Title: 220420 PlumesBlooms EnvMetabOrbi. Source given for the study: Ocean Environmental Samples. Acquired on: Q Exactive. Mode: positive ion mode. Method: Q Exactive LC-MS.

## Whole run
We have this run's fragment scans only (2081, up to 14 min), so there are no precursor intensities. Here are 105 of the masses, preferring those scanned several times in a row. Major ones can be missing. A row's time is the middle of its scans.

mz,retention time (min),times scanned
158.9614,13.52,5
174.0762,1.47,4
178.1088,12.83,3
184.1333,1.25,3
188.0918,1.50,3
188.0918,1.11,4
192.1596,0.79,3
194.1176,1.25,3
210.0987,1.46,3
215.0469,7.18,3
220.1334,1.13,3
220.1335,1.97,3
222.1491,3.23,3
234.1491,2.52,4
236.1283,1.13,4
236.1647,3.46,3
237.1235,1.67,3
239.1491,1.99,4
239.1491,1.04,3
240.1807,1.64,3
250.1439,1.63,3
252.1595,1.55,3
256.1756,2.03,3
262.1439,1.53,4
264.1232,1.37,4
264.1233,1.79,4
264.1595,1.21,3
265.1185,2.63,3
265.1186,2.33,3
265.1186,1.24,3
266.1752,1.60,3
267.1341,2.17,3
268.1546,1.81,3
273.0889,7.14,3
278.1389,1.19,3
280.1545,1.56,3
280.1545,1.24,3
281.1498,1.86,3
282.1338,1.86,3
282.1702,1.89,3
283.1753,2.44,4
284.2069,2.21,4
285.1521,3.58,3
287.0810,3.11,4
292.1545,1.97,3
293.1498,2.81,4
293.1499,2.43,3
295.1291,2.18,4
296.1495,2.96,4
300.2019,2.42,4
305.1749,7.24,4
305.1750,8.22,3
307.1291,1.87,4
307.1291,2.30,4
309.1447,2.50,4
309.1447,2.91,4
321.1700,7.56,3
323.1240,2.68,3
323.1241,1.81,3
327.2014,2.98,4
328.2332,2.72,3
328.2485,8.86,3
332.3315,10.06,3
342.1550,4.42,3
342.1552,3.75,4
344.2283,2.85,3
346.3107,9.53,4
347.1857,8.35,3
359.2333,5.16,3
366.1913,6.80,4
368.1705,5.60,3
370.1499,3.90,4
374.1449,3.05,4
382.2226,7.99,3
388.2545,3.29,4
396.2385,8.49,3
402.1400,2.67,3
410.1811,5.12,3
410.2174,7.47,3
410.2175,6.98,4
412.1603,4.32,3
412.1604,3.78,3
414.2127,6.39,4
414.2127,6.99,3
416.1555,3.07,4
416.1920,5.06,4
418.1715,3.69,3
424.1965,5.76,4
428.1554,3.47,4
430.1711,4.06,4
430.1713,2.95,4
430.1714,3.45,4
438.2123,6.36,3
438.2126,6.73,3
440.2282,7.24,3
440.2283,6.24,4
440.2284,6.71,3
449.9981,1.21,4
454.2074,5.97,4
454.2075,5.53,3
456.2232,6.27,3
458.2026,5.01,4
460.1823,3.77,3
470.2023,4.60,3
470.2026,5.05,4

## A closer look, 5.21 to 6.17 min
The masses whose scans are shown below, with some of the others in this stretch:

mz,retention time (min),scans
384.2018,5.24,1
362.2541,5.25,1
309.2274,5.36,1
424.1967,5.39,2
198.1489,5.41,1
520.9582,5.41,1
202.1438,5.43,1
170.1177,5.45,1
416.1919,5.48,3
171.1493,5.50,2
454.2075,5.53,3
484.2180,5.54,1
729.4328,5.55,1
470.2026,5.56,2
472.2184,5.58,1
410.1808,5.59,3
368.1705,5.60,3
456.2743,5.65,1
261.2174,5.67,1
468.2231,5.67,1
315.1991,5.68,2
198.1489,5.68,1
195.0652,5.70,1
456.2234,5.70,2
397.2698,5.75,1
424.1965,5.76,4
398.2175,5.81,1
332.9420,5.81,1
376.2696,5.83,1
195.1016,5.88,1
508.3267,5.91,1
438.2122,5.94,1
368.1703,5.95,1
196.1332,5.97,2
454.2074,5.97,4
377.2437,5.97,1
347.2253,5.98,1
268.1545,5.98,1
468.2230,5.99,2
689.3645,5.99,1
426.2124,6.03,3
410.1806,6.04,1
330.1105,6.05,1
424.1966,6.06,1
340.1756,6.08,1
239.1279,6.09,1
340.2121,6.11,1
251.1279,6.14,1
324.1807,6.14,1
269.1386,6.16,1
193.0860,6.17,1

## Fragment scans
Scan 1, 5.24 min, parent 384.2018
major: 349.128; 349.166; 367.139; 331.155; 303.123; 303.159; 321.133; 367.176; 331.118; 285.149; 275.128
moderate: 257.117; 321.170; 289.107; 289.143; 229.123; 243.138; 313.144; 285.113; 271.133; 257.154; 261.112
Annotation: Neutral losses: NH3 to 367.176, H2O + NH3 to 349.166. Ion C19H30NO7+, likely [M+NH4]+ of C19H26O7; structure open.

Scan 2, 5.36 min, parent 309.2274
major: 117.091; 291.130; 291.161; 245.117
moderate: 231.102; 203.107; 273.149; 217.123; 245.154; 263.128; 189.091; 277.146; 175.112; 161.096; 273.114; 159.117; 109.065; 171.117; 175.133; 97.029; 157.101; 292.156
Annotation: Ion C15H33O6+, likely [M+H]+ of C15H32O6; structure open. Some main peaks are unassigned, so the spectrum may be mixed.

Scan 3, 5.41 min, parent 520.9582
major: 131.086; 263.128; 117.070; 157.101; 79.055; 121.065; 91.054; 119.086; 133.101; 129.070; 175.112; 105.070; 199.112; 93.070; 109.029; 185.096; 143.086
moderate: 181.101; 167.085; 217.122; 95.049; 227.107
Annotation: Fragments with one fitting formula: 157.101 C12H13+, 131.086 C10H11+, 121.065 C8H9O+, 117.070 C9H9+, 79.055 C6H7+.

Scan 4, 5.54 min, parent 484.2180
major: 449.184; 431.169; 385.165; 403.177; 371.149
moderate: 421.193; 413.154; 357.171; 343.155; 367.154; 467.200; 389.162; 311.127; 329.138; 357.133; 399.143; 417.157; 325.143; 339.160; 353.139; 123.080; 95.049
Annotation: Ion C23H34NO10+, likely [M+NH4]+ of C23H30O10; structure open.

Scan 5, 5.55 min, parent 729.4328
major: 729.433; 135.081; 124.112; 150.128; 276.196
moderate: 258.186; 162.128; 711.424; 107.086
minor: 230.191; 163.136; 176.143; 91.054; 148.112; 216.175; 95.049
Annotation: Neutral losses: H2O to 711.424. Ion formula probably C40H61N2O10+.

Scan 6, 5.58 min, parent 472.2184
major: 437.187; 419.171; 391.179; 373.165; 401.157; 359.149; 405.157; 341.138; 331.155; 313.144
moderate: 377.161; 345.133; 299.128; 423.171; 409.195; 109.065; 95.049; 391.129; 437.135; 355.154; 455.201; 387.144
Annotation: Composition C22H34NO10+; not identified further.

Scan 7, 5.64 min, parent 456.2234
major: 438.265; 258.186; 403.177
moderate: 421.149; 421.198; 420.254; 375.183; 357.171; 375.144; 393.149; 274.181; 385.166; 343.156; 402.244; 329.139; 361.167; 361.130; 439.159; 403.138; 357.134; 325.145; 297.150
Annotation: Composition C22H34NO9+; not identified further.

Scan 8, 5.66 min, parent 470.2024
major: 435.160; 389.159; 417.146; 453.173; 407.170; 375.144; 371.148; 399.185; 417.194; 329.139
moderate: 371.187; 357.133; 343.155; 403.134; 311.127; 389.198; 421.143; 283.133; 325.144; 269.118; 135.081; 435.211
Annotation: Ion C22H32NO10+, likely [M+NH4]+ of C22H28O10; structure open.

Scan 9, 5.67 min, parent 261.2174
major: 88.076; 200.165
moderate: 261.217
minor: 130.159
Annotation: Ion formula probably C13H29N2O3+.

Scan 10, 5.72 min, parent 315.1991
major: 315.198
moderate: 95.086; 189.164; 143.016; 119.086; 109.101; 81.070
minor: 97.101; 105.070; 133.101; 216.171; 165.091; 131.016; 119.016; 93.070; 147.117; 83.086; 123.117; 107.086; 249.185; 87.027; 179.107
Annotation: Fragments with one fitting formula: 109.101 C8H13+, 105.070 C8H9+, 97.101 C7H13+, 95.086 C7H11+, 81.070 C6H9+. Tentative formulas, best first: C17H31O3S+, score 0.38.

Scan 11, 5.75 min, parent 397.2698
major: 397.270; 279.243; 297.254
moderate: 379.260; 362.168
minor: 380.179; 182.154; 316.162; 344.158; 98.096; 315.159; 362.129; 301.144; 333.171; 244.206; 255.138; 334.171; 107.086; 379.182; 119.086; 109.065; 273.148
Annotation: Neutral losses: H2O to 379.260. Ion C21H37N2O5+, likely [M+H]+ of C21H36N2O5; structure open.

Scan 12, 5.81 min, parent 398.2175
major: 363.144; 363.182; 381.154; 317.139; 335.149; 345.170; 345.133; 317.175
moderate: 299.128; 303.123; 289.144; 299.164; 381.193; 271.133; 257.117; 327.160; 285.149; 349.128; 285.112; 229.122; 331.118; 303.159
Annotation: Neutral losses: H2O + NH3 to 363.182. Ion C20H32NO7+, likely [M+NH4]+ of C20H28O7; structure open.

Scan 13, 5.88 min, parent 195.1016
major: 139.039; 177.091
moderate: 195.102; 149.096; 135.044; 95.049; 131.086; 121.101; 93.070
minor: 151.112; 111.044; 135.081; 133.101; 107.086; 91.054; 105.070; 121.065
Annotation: Ion C11H15O3+, likely [M+H]+ of C11H14O3; structure open.

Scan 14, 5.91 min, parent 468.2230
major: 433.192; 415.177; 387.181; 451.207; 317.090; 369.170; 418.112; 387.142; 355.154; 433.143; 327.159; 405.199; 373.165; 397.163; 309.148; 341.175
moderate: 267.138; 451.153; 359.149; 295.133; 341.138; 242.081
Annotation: Composition C23H34NO9+; not identified further.

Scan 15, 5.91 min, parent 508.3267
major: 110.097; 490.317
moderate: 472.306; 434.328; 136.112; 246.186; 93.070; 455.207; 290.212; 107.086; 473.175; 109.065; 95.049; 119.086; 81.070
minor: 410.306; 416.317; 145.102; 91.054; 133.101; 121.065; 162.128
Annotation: Composition C28H46NO7+; not identified further.

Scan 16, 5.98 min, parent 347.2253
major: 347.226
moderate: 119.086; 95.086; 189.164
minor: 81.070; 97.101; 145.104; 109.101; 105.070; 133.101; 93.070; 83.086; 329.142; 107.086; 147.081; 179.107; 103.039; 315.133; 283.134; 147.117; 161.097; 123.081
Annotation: Fragments with one fitting formula: 119.086 C9H11+, 109.101 C8H13+, 97.101 C7H13+, 95.086 C7H11+, 81.070 C6H9+. Tentative formulas, best first: C18H35O4S+, score 0.31.

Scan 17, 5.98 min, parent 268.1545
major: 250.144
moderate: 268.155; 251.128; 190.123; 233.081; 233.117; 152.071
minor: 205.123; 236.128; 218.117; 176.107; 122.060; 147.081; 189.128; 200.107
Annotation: Composition C14H22NO4+; not identified further.

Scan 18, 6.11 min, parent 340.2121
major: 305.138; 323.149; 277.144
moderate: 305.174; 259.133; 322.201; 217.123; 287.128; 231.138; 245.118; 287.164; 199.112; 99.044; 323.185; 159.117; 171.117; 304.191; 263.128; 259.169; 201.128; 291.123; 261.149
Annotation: Neutral losses: NH3 to 323.185, H2O to 322.201, H2O + NH3 to 305.174, 2 H2O to 304.191. Ion formula probably C18H30NO5+.

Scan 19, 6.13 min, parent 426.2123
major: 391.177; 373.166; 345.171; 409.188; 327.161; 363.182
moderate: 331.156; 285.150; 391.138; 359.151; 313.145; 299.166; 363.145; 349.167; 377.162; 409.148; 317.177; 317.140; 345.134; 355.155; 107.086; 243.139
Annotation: Ion C21H32NO8+, likely [M+NH4]+ of C21H28O8; structure open.

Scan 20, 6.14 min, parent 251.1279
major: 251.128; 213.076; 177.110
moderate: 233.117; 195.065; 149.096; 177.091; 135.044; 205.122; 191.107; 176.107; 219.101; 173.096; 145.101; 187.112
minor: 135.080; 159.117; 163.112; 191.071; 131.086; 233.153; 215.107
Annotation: Neutral losses: H2O to 233.117, CH2O2 to 205.122, C4H8 to 195.065, C2H4O2 to 191.107. Ion C14H19O4+, likely [M+H]+ of C14H18O4; structure open.

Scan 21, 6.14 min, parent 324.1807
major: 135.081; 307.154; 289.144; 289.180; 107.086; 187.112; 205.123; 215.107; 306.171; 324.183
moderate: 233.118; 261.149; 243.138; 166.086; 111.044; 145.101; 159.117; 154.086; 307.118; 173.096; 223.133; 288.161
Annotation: Composition C17H26NO5+; not identified further.

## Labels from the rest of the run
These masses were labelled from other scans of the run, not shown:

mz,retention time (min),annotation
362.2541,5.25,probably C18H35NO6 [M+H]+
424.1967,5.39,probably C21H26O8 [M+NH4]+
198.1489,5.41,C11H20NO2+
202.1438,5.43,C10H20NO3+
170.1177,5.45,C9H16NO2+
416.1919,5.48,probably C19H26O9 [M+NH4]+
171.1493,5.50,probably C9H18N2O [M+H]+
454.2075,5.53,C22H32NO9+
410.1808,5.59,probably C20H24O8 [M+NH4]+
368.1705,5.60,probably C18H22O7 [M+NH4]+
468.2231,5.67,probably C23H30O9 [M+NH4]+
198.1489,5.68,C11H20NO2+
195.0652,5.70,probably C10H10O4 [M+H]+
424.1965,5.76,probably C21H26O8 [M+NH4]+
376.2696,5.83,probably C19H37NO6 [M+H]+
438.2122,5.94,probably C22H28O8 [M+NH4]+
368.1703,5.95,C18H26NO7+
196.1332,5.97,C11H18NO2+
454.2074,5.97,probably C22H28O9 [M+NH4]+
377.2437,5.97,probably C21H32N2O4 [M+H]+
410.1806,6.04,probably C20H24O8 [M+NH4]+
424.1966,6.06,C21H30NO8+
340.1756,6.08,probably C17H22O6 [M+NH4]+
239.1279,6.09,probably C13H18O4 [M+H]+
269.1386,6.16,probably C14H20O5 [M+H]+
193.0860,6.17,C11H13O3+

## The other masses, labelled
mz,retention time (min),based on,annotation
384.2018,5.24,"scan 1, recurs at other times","probably C19H26O7 [M+NH4]+ (perhaps background, or a peak's tail)"
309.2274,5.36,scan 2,probably C15H32O6 [M+H]+ (the spectrum may be mixed)
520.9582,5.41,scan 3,unassigned
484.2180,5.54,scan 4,probably C23H30O10 [M+NH4]+
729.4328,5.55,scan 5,tentatively C40H61N2O10+
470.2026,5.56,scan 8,probably C22H28O10 [M+NH4]+
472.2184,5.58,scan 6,C22H34NO10+
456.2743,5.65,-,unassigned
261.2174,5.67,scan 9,tentatively C13H29N2O3+
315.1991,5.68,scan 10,unassigned
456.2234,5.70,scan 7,probably C22H34NO9+
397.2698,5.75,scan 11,probably C21H36N2O5 [M+H]+
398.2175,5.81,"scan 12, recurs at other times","probably C20H28O7 [M+NH4]+ (perhaps background, or a peak's tail)"
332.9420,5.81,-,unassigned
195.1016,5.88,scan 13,probably C11H14O3 [M+H]+
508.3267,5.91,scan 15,C28H46NO7+
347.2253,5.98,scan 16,unassigned
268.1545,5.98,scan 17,C14H22NO4+
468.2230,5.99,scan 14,C23H34NO9+
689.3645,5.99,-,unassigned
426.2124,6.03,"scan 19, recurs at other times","probably C21H28O8 [M+NH4]+ (perhaps background, or a peak's tail)"
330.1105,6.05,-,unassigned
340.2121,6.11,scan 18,tentatively C18H30NO5+
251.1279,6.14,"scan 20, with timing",probably [M+H-H2O]+ of the molecule that gives 269.1386 (C14H20O5)
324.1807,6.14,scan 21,C17H26NO5+

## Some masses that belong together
- At 6.16 min, 2 masses probably come from one molecule, C14H20O5: 269.1386 [M+H]+ and 251.1279 [M+H-H2O]+.